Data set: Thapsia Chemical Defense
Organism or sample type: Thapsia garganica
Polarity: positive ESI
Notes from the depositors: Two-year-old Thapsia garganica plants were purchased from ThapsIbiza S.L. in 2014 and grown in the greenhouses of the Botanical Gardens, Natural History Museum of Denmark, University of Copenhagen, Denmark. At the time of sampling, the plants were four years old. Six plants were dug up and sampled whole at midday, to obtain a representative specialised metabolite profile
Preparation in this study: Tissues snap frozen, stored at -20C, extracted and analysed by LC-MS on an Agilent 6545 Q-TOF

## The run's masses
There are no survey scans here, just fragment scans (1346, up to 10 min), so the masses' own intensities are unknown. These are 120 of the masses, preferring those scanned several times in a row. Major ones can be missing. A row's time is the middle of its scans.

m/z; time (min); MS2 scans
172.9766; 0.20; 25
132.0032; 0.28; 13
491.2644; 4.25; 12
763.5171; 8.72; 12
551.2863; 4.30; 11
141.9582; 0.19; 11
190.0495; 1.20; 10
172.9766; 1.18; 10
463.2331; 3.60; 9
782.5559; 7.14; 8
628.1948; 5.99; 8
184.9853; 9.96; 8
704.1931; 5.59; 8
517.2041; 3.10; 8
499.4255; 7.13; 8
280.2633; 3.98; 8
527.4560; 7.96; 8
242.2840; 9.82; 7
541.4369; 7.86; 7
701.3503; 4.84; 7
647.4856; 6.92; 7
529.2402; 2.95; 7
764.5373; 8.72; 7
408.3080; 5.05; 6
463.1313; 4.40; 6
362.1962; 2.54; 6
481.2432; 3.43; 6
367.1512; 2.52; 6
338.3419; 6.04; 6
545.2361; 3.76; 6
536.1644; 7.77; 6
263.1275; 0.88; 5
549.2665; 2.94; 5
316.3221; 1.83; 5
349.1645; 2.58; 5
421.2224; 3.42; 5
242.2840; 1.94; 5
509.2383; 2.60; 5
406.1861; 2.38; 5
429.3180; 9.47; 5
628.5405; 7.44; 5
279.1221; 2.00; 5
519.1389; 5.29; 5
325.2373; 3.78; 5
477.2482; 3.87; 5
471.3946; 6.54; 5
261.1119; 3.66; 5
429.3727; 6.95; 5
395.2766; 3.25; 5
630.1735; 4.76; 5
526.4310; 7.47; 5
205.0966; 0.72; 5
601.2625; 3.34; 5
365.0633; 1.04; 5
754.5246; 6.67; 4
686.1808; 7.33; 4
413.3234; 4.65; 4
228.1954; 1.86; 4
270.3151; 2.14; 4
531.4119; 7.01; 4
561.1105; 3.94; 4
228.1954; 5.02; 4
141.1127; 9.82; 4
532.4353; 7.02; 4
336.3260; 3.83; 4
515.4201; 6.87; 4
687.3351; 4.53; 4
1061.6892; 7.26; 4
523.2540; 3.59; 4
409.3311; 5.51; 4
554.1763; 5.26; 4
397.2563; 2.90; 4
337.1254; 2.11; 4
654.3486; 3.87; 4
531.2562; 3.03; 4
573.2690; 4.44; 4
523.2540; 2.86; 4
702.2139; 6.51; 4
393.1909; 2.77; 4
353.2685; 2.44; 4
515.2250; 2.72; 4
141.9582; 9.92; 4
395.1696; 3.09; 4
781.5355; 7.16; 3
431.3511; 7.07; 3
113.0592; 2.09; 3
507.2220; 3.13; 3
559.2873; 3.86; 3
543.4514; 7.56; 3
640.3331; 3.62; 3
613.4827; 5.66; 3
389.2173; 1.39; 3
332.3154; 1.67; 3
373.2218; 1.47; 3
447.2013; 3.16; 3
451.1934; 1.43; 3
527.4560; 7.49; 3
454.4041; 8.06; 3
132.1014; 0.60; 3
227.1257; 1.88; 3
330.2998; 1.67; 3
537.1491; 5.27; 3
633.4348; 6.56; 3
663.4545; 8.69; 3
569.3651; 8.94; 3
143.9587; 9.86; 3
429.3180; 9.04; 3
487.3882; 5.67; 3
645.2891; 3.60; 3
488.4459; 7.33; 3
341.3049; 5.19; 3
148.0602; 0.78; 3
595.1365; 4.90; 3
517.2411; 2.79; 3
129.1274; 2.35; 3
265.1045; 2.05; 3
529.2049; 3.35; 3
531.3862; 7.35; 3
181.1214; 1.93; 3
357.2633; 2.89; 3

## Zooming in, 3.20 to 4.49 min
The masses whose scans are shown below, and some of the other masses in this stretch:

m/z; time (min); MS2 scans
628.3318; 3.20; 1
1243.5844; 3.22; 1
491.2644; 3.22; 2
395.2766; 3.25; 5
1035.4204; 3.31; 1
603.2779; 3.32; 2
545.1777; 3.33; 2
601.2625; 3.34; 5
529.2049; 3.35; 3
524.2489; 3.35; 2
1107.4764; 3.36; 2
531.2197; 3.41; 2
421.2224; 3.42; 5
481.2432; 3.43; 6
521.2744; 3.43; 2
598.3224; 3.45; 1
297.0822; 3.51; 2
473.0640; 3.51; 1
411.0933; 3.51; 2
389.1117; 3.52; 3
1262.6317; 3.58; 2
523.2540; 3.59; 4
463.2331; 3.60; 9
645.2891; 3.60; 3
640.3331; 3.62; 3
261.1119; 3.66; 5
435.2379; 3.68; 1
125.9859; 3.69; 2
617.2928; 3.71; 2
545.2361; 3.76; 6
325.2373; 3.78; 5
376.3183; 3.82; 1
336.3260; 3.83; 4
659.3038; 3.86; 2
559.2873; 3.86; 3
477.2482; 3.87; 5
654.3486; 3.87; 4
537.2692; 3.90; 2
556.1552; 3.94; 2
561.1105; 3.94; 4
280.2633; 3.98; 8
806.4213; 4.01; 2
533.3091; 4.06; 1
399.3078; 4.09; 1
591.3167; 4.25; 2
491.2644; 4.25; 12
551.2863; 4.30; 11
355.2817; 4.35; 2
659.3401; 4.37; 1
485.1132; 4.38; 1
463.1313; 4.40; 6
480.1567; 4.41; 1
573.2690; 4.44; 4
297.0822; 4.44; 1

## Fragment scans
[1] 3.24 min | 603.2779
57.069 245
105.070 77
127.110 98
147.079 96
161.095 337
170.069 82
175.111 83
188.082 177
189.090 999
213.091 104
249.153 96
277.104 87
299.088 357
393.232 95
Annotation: [M+Na]+ of C30H44O11; best candidate, uncertain: CC=C(C)C(=O)OC1C(C)=C2C(C1OC(=O)CCCCCCC)C(C)(OC(C)=O)CC(O)C1(O)C2OC(=O)C1(C)O. This scan alone may not settle the call.
Peaks: 57.069: C4H9+; 105.070: C8H9+; 147.079: C10H11O+; 161.095: C11H13O+; 175.111: C12H15O+; 188.082: C12H12O2+•; 189.090: C12H13O2+; 213.091: C14H13O2+; 277.104: C13H18NaO5+; 299.088: C15H16NaO5+
Structure candidates for C30H44O11 [M+Na]+, most likely first: CC=C(C)C(=O)OC1C(C)=C2C(C1OC(=O)CCCCCCC)C(C)(OC(C)=O)CC(O)C1(O)C2OC(=O)C1(C)O 62%; other 38%

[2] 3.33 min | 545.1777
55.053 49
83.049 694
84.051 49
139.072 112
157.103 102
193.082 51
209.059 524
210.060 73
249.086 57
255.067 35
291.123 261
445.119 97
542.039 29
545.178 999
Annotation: Likely formula C26H34O10 ([M+K]+, ion C26H34KO10+). Another ion of the same compound would help confirm this.
Peaks: 83.049: C5H7O+; 209.059: C14H9O2+; 291.123: C16H19O5+; 545.178: C26H34KO10+ (precursor)

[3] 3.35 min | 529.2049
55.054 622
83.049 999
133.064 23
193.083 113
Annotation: Comes out with scan 2, and the two masses fit one molecule, C26H34O10, as [M+K]+ there and [M+Na]+ here. [M+Na]+ of C26H34O10; best candidate, uncertain: Neohelmanthicin A, CC=C(C)C(=O)OC(c1cc(OC)c2c(c1)OCO2)C(C)OC(=O)C(C)(O)C(C)OC(=O)C(C)=CC.
Peaks: 55.054: C4H7+; 83.049: C5H7O+; 193.083: C9H14NaO3+
Structure candidates for C26H34O10 [M+Na]+, most likely first: Neohelmanthicin A, CC=C(C)C(=O)OC(c1cc(OC)c2c(c1)OCO2)C(C)OC(=O)C(C)(O)C(C)OC(=O)C(C)=CC 60%; other 40%

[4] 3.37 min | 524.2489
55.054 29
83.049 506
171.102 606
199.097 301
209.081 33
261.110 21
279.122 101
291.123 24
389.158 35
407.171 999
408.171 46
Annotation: Appears at about the same time as scan 3, and together they fit one molecule, C26H34O10, as [M+Na]+ there and [M+NH4]+ here. [M+NH4]+ of C26H34O10; best candidate, uncertain: Neohelmanthicin A, CC=C(C)C(=O)OC(c1cc(OC)c2c(c1)OCO2)C(C)OC(=O)C(C)(O)C(C)OC(=O)C(C)=CC. Likely class: Benzodioxoles.
Peaks: 83.049: C5H7O+; 171.102: C9H15O3+; 199.097: C10H15O4+; 279.122: C15H19O5+; 407.171: C21H27O8+
Structure candidates for C26H34O10 [M+NH4]+, most likely first: Neohelmanthicin A, CC=C(C)C(=O)OC(c1cc(OC)c2c(c1)OCO2)C(C)OC(=O)C(C)(O)C(C)OC(=O)C(C)=CC 53%; CC=C(C)C(=O)OC(c1cc(OC)c2c(c1)OCO2)C(C)OC(=O)C(C)(OC(=O)C(C)=CC)C(C)O 4%; other 43%

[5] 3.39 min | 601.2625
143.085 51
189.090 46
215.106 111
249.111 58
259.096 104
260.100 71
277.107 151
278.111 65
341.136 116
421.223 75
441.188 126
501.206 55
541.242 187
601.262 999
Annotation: Likely formula C30H42O11 ([M+Na]+, ion C30H42NaO11+). This scan alone may not settle the call.
Peaks: 143.085: C11H11+; 189.090: C12H13O2+; 215.106: C14H15O2+; 259.096: C15H15O4+; 277.107: C15H17O5+; 421.223: C23H33O7+; 501.206: C25H34NaO9+; 601.262: C30H42NaO11+ (precursor)

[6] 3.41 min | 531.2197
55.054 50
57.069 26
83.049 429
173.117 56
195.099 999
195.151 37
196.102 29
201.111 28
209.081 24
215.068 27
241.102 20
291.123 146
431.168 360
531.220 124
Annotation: [M+Na]+ of C26H36O10; a weak lead is CC=C(C)C(=O)OC(c1cc(OC)c2c(c1)OCO2)C(C)OC(=O)C(C)(O)C(C)OC(=O)CC(C)C or something close to it. Likely class: Benzodioxoles.
Peaks: 55.054: C4H7+; 83.049: C5H7O+; 173.117: C9H17O3+; 195.099: C9H16NaO3+; 291.123: C16H19O5+; 531.220: C26H36NaO10+ (precursor)
Structure candidates for C26H36O10 [M+Na]+, most likely first: CC=C(C)C(=O)OC(c1cc(OC)c2c(c1)OCO2)C(C)OC(=O)C(C)(O)C(C)OC(=O)CC(C)C 37%; CC=C(C)C(=O)OC(c1cc(OC)c2c(c1)OCO2)C(C)OC(=O)C(C)(O)C(C)OC(=O)C(C)CC 26%; COc1cc(C(OC(=O)C=C(C)C)C(C)OC(=O)C(C)(O)C(C)OC(=O)CC(C)C)cc2c1OCO2 7%; other 30%

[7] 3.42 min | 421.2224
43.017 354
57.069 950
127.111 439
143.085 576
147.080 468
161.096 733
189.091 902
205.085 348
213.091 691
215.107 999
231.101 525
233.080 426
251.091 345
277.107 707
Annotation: Best ion formula, uncertain: C23H33O7+.
Peaks: 43.017: C2H3O+; 57.069: C4H9+; 127.111: C8H15O+; 143.085: C11H11+; 147.080: C10H11O+; 161.096: C11H13O+; 189.091: C12H13O2+; 205.085: C12H13O3+; 213.091: C14H13O2+; 215.107: C14H15O2+; 231.101: C14H15O3+; 233.080: C13H13O4+; 251.091: C13H15O5+; 277.107: C15H17O5+

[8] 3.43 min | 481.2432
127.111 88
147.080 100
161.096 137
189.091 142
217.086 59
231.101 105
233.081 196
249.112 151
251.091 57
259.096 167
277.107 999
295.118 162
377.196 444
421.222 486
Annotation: Best ion formula, uncertain: C25H37O9+.
Peaks: 127.111: C8H15O+; 147.080: C10H11O+; 161.096: C11H13O+; 189.091: C12H13O2+; 217.086: C13H13O3+; 231.101: C14H15O3+; 233.081: C13H13O4+; 249.112: C14H17O4+; 251.091: C13H15O5+; 259.096: C15H15O4+; 277.107: C15H17O5+; 295.118: C15H19O6+; 377.196: C21H29O6+; 421.222: C23H33O7+ (loss of C2H4O2)

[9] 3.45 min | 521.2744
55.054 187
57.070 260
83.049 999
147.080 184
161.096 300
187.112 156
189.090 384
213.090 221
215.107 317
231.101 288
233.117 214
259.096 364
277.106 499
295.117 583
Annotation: Likely formula C28H40O9 ([M+H]+, ion C28H41O9+).
Peaks: 55.054: C4H7+; 57.070: C4H9+; 83.049: C5H7O+; 147.080: C10H11O+; 161.096: C11H13O+; 187.112: C13H15O+; 189.090: C12H13O2+; 213.090: C14H13O2+; 215.107: C14H15O2+; 231.101: C14H15O3+; 233.117: C14H17O3+; 259.096: C15H15O4+; 277.106: C15H17O5+; 295.117: C15H19O6+

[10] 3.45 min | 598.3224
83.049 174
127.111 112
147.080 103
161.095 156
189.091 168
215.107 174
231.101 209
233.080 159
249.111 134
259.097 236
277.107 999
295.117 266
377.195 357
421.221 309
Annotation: [M+NH4]+ of C30H44O11; a weak lead is CC=C(C)C(=O)OC1C(C)=C2C(C1OC(=O)CCCCCCC)C(C)(OC(C)=O)CC(O)C1(O)C2OC(=O)C1(C)O or something close to it. Likely class: Carboxylic acids and derivatives.
Peaks: 83.049: C5H7O+; 127.111: C8H15O+; 147.080: C10H11O+; 161.095: C11H13O+; 189.091: C12H13O2+; 215.107: C14H15O2+; 231.101: C14H15O3+; 233.080: C13H13O4+; 249.111: C14H17O4+; 259.097: C15H15O4+; 277.107: C15H17O5+; 295.117: C15H19O6+; 377.195: C21H29O6+; 421.221: C23H33O7+
Structure candidates for C30H44O11 [M+NH4]+, most likely first: CC=C(C)C(=O)OC1C(C)=C2C(C1OC(=O)CCCCCCC)C(C)(OC(C)=O)CC(O)C1(O)C2OC(=O)C1(C)O 38%; CC=C(C)C(=O)OC1C(C)=C2C(C1OC(=O)CCCCCCC)C(C)(OC(C)=O)CC1OC(=O)C(C)(O)C1(O)C2O 16%; other 46%

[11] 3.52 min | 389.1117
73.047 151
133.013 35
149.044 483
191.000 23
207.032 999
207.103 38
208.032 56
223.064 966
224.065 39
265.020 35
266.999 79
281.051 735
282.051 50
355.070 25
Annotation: Likely siloxane background ion.

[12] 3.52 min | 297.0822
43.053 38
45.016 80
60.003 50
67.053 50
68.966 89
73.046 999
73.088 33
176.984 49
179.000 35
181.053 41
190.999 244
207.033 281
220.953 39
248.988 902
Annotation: Likely siloxane background ion.

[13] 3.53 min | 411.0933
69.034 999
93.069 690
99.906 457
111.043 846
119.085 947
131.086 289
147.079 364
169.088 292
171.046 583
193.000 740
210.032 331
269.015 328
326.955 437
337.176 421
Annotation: Likely siloxane background ion. This scan alone may not settle the call.

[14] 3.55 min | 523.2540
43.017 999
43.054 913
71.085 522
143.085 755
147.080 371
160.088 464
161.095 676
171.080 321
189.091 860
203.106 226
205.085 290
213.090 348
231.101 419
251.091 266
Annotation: Best ion formula, uncertain: C27H39O10+.
Peaks: 43.017: C2H3O+; 43.054: C3H7+; 71.085: C5H11+; 143.085: C11H11+; 147.080: C10H11O+; 160.088: C11H12O+•; 161.095: C11H13O+; 171.080: C12H11O+; 189.091: C12H13O2+; 203.106: C13H15O2+; 205.085: C12H13O3+; 213.090: C14H13O2+; 231.101: C14H15O3+; 251.091: C13H15O5+

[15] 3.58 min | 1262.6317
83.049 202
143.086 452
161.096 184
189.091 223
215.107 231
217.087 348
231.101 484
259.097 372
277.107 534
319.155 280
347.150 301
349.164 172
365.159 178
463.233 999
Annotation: Likely formula C32H46O12 ([2M+NH4]+, ion C64H96NO24+). Another ion of the same compound would help confirm this.
Peaks: 83.049: C5H7O+; 143.086: C11H11+; 161.096: C11H13O+; 189.091: C12H13O2+; 215.107: C14H15O2+; 217.087: C13H13O3+; 231.101: C14H15O3+; 259.097: C15H15O4+; 277.107: C15H17O5+; 319.155: C18H23O5+; 347.150: C19H23O6+; 349.164: C19H25O6+; 365.159: C19H25O7+; 463.233: C25H35O8+

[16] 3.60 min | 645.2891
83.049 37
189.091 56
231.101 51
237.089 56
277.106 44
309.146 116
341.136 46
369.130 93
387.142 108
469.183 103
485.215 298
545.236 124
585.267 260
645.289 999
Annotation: Likely formula C32H46O12 ([M+Na]+, ion C32H46NaO12+). Likely class: Carboxylic acids and derivatives.
Peaks: 83.049: C5H7O+; 189.091: C12H13O2+; 231.101: C14H15O3+; 237.089: C14H14NaO2+; 277.106: C15H17O5+; 469.183: C24H30NaO8+; 585.267: C30H42NaO10+ (loss of C2H4O2); 645.289: C32H46NaO12+ (precursor)
Structure candidates for C32H46O12 [M+Na]+, most likely first: thapsigargicin, CC=C(C)C(=O)OC1C(C)=C2C(C1OC(=O)CCCCC)C(C)(OC(C)=O)CC(OC(=O)CCC)C1(O)C2OC(=O)C1(C)O 43%; CC=C(C)C(=O)OC1C(C)=C2C(C1OC(=O)CCCCCCC)C(C)(OC(C)=O)CC(OC(C)=O)C1(O)C2OC(=O)C1(C)O 8%; CC=C(C)C(=O)OC1C(C)=C2C(C1OC(=O)CCCC)C(C)(OC(C)=O)CC(OC(=O)C(C)CC)C1(O)C2OC(=O)C1(C)O 5%; other 44%

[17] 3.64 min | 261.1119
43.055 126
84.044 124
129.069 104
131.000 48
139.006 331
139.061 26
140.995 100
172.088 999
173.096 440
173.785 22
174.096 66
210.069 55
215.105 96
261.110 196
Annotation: Likely formula C15H16O4 ([M+H]+, ion C15H17O4+).
Peaks: 43.055: C3H7+; 129.069: C10H9+; 172.088: C12H12O+•; 173.096: C12H13O+ (loss of C3H4O3); 215.105: C14H15O2+ (loss of CH2O2); 261.110: C15H17O4+ (precursor)
Structure candidates for C15H16O4 [M+H]+, most likely first: CC1=CC(=O)C2=C(C)CC(=O)C3C(C)C(=O)OC3C12 4%; COc1ccc(C2=CC(=O)CCC2C(=O)O)cc1C 4%; C=C1C(=O)OC2CC3(C)C(=O)C=C(CC)OC3=CC12 3%; other 89%

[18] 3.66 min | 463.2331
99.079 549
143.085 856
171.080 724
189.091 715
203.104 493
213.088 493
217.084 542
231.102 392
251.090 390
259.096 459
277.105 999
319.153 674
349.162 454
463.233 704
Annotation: Best ion formula, uncertain: C25H35O8+. This scan alone may not settle the call.
Peaks: 99.079: C6H11O+; 143.085: C11H11+; 171.080: C12H11O+; 189.091: C12H13O2+; 231.102: C14H15O3+; 251.090: C13H15O5+; 259.096: C15H15O4+; 277.105: C15H17O5+; 319.153: C18H23O5+; 349.162: C19H25O6+; 463.233: C25H35O8+ (precursor)

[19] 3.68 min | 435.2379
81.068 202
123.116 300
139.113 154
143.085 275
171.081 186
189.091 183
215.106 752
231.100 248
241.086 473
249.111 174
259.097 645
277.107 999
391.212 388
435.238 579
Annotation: Likely formula C24H34O7 ([M+H]+, ion C24H35O7+).
Peaks: 123.116: C9H15+; 143.085: C11H11+; 171.081: C12H11O+; 189.091: C12H13O2+; 215.106: C14H15O2+; 231.100: C14H15O3+; 249.111: C14H17O4+; 259.097: C15H15O4+; 277.107: C15H17O5+; 391.212: C22H31O6+ (loss of C2H4O); 435.238: C24H35O7+ (precursor)

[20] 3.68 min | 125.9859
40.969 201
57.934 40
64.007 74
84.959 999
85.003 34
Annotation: Likely inorganic or metal-containing ion. This scan alone may not settle the call.

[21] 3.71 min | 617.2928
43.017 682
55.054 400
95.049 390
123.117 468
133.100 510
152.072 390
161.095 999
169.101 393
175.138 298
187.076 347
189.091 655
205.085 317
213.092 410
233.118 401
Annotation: Best ion formula, uncertain: C31H46NaO11+. This scan alone may not settle the call.
Peaks: 43.017: C2H3O+; 55.054: C4H7+; 95.049: C6H7O+; 123.117: C9H15+; 161.095: C11H13O+; 169.101: C13H13+; 187.076: C12H11O2+; 189.091: C12H13O2+; 205.085: C12H13O3+; 213.092: C14H13O2+; 233.118: C14H17O3+
Structure candidates for C31H46O11 [M+Na]+, most likely first: COC1C(O)C(C)OC(OC2CC3CCC4C(CCC5(C)C(C6=CC(=O)OC6)CCC45O)C3(O)C(OC(C)=O)C2)C1O 13%; CCC(C)CCCCC(=O)OC1C(O)C(C)=C2C1C(C)(OC(C)=O)CC(OC(=O)C=C(C)C)C1(O)C2OC(=O)C1(C)O (in silico) 3%; other 84%

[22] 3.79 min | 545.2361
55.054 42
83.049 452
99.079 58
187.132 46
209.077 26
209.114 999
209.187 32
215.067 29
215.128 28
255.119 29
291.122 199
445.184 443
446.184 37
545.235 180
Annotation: Likely Neohelmanthicin C, CC=C(C)C(=O)OC(c1cc(OC)c2c(c1)OCO2)C(C)OC(=O)C(C)(O)C(C)OC(=O)CCCCC (C27H38O10, [M+Na]+). Likely class: Benzodioxoles.
Peaks: 55.054: C4H7+; 83.049: C5H7O+ (*C(=O)C(C)=CC); 187.132: C10H19O3+ (*C(C)(O)C(C)OC(=O)CCCCC); 209.114: C10H18NaO3+; 291.122: C16H19O5+ (*C(C)C(OC(=O)C(C)=CC)c1cc(OC)c2c(c1)OCO2); 545.235: C27H38NaO10+ (precursor)
Structure candidates for C27H38O10 [M+Na]+, most likely first: Neohelmanthicin C, CC=C(C)C(=O)OC(c1cc(OC)c2c(c1)OCO2)C(C)OC(=O)C(C)(O)C(C)OC(=O)CCCCC 73%; other 27%

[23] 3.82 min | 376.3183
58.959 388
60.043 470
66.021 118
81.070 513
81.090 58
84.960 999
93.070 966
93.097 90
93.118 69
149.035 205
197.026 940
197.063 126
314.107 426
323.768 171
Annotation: Low-mass fragments fit 93.070 C7H9+, 81.070 C6H9+. Formula: undetermined. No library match.

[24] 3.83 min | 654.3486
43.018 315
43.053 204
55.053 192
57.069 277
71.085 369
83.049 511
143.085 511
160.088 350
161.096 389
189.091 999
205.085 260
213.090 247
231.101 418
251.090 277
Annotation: [M+NH4]+ of C33H48O12; a weak lead is C=C(C)C(=O)OC1C(C)=C2C(C1OC(=O)CCCCCCC)C(C)(OC(C)=O)CC(OC(=O)CCC)C1(O)C2OC(=O)C1(C)O or something close to it.
Peaks: 43.018: C2H3O+; 43.053: C3H7+; 55.053: C4H7+; 57.069: C4H9+; 71.085: C5H11+; 83.049: C5H7O+; 143.085: C11H11+; 160.088: C11H12O+•; 161.096: C11H13O+; 189.091: C12H13O2+; 205.085: C12H13O3+; 213.090: C14H13O2+; 231.101: C14H15O3+; 251.090: C13H15O5+

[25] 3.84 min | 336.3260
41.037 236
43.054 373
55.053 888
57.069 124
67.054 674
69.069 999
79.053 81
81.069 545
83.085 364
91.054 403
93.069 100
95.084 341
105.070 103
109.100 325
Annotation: Ion formula C22H42NO+; adduct and structure open.
Peaks: 43.054: C3H7+; 55.053: C4H7+; 57.069: C4H9+; 67.054: C5H7+; 69.069: C5H9+; 79.053: C6H7+; 81.069: C6H9+; 83.085: C6H11+; 91.054: C7H7+; 93.069: C7H9+; 95.084: C7H11+; 105.070: C8H9+; 109.100: C8H13+

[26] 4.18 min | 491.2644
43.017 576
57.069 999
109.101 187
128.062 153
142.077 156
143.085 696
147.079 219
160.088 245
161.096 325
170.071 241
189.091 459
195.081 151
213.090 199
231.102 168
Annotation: Ion formula C27H39O8+; adduct and structure open.
Peaks: 43.017: C2H3O+; 57.069: C4H9+; 109.101: C8H13+; 128.062: C10H8+•; 142.077: C11H10+•; 143.085: C11H11+; 147.079: C10H11O+; 160.088: C11H12O+•; 161.096: C11H13O+; 170.071: C12H10O+•; 189.091: C12H13O2+; 195.081: C14H11O+; 213.090: C14H13O2+; 231.102: C14H15O3+

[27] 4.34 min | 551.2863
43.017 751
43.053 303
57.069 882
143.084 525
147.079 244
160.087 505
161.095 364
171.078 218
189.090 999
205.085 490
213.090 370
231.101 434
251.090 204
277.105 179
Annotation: Best ion formula, uncertain: C29H43O10+.
Peaks: 43.017: C2H3O+; 43.053: C3H7+; 57.069: C4H9+; 143.084: C11H11+; 160.087: C11H12O+•; 161.095: C11H13O+; 189.090: C12H13O2+; 205.085: C12H13O3+; 213.090: C14H13O2+; 231.101: C14H15O3+; 251.090: C13H15O5+; 277.105: C15H17O5+

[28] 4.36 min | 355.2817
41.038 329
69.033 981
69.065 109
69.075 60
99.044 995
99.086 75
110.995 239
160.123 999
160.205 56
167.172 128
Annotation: Best ion formula, uncertain: C21H39O4+. This scan alone may not settle the call.
Peaks: 41.038: C3H5+; 69.033: C4H5O+; 99.044: C5H7O2+; 160.123: C12H16+•

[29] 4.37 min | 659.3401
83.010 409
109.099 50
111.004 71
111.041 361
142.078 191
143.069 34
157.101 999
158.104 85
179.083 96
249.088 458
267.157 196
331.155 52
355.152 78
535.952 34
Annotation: Low-mass fragments fit 157.101 C12H13+. Candidate ion formulas, none certain: C34H52NaO11+ 0.14. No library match.

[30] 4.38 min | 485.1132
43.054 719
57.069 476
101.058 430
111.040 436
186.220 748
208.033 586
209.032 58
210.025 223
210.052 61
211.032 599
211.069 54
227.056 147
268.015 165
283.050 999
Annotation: Best ion formula, uncertain: C23H21F3N2NaO3S+. Another ion of the same compound would help confirm this.
Peaks: 43.054: C3H7+; 57.069: C4H9+; 111.040: C2H8FN2S+; 208.033: C9H6F3NNa+; 227.056: C14H8N2Na+

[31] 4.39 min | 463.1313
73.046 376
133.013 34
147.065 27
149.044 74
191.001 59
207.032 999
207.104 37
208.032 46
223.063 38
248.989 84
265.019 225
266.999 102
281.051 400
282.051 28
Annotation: Likely siloxane background ion.

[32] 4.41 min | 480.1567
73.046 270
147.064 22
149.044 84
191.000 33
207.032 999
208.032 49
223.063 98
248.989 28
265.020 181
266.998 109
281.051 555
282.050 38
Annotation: Likely siloxane background ion.

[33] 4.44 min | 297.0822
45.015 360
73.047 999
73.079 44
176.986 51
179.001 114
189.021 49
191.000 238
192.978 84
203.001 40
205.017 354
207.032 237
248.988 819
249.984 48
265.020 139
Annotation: Likely siloxane background ion.

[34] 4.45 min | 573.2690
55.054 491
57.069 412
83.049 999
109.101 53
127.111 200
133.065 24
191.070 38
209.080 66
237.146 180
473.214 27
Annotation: Likely Neohelmanthicin B, CC=C(C)C(=O)OC(c1cc(OC)c2c(c1)OCO2)C(C)OC(=O)C(C)(O)C(C)OC(=O)CCCCCCC (C29H42O10, [M+Na]+).
Peaks: 55.054: C4H7+; 57.069: C4H9+; 83.049: C5H7O+ (*C(=O)C(C)=CC); 109.101: C8H13+; 127.111: C8H15O+ (*C(=O)CCCCCCC); 209.080: C11H13O4+; 237.146: C12H22NaO3+
Structure candidates for C29H42O10 [M+Na]+, most likely first: Neohelmanthicin B, CC=C(C)C(=O)OC(c1cc(OC)c2c(c1)OCO2)C(C)OC(=O)C(C)(O)C(C)OC(=O)CCCCCCC 77%; other 23%

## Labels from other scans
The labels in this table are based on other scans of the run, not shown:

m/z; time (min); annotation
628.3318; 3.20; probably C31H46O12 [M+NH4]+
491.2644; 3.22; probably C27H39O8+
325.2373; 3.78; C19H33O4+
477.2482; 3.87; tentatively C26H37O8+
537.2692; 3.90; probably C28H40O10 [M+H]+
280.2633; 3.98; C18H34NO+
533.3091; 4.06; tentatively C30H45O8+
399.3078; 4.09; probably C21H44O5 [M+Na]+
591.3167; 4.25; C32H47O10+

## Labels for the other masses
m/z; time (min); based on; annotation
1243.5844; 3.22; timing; probably [2M+Na]+ of the molecule that gives 628.3318 (C31H46O12)
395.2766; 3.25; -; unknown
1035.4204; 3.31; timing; probably [2M+Na]+ of the molecule that gives 524.2489 (tentatively Neohelmanthicin A)
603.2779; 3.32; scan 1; tentatively CC=C(C)C(=O)OC1C(C)=C2C(C1OC(=O)CCCCCCC)C(C)(OC(C)=O)CC(O)C1(O)C2OC(=O)C1(C)O, C30H44O11 [M+Na]+
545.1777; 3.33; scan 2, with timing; probably [M+K]+ of the molecule that gives 524.2489 (tentatively Neohelmanthicin A)
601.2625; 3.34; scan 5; probably C30H42O11 [M+Na]+
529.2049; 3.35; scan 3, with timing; probably [M+Na]+ of the molecule that gives 524.2489 (tentatively Neohelmanthicin A)
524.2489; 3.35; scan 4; tentatively Neohelmanthicin A, C26H34O10 [M+NH4]+
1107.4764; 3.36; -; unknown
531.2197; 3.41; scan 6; tentatively CC=C(C)C(=O)OC(c1cc(OC)c2c(c1)OCO2)C(C)OC(=O)C(C)(O)C(C)OC(=O)CC(C)C or an isomer, C26H36O10 [M+Na]+
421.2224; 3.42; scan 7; tentatively C23H33O7+
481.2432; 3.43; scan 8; tentatively C25H37O9+
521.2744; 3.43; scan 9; probably C28H40O9 [M+H]+
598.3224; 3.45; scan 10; tentatively CC=C(C)C(=O)OC1C(C)=C2C(C1OC(=O)CCCCCCC)C(C)(OC(C)=O)CC(O)C1(O)C2OC(=O)C1(C)O or an isomer, C30H44O11 [M+NH4]+
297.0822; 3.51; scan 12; probably a siloxane background ion
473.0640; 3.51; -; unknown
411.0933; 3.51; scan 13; probably a siloxane background ion
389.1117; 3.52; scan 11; probably a siloxane background ion
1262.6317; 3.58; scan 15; probably C32H46O12 [2M+NH4]+
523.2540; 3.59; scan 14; tentatively C27H39O10+
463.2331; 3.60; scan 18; tentatively C25H35O8+
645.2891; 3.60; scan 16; probably C32H46O12 [M+Na]+
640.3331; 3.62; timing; probably [M+NH4]+ of the molecule that gives 645.2891 (C32H46O12)
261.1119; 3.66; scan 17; probably C15H16O4 [M+H]+
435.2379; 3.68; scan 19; probably C24H34O7 [M+H]+
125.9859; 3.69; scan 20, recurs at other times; probably an inorganic or metal-containing ion (perhaps background, or a peak's tail)
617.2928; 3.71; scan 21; tentatively C31H46NaO11+
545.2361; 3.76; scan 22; likely Neohelmanthicin C, C27H38O10 [M+Na]+
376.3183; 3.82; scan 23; unknown
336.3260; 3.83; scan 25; C22H42NO+
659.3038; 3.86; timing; probably [M+Na]+ of the molecule that gives 654.3486 (C33H48O12)
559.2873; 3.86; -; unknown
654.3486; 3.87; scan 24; tentatively C=C(C)C(=O)OC1C(C)=C2C(C1OC(=O)CCCCCCC)C(C)(OC(C)=O)CC(OC(=O)CCC)C1(O)C2OC(=O)C1(C)O or an isomer, C33H48O12 [M+NH4]+
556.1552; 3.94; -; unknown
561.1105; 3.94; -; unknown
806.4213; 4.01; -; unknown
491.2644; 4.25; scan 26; C27H39O8+
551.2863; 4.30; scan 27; tentatively C29H43O10+
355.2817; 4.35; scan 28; tentatively C21H39O4+
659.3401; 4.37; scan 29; unknown
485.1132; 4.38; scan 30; tentatively C23H21F3N2NaO3S+
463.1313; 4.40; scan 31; probably a siloxane background ion
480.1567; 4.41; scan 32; probably a siloxane background ion
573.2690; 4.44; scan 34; likely Neohelmanthicin B, C29H42O10 [M+Na]+
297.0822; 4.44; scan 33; probably a siloxane background ion

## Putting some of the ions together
- At 3.20 min, 2 masses probably come from one molecule, C31H46O12: 628.3318 [M+NH4]+ and 1243.5844 [2M+Na]+.
- At 3.35 min, 4 masses probably come from one molecule, tentatively Neohelmanthicin A (C26H34O10): 524.2489 [M+NH4]+, 529.2049 [M+Na]+, 545.1777 [M+K]+ and 1035.4204 [2M+Na]+.
- At 3.60 min, 2 masses probably come from one molecule, C32H46O12: 645.2891 [M+Na]+ and 640.3331 [M+NH4]+.
- At 3.87 min, 2 masses probably come from one molecule, tentatively C=C(C)C(=O)OC1C(C)=C2C(C1OC(=O)CCCCCCC)C(C)(OC(C)=O)CC(OC(=O)CCC)C1(O)C2OC(=O)C1(C)O or an isomer (C33H48O12): 654.3486 [M+NH4]+ and 659.3038 [M+Na]+.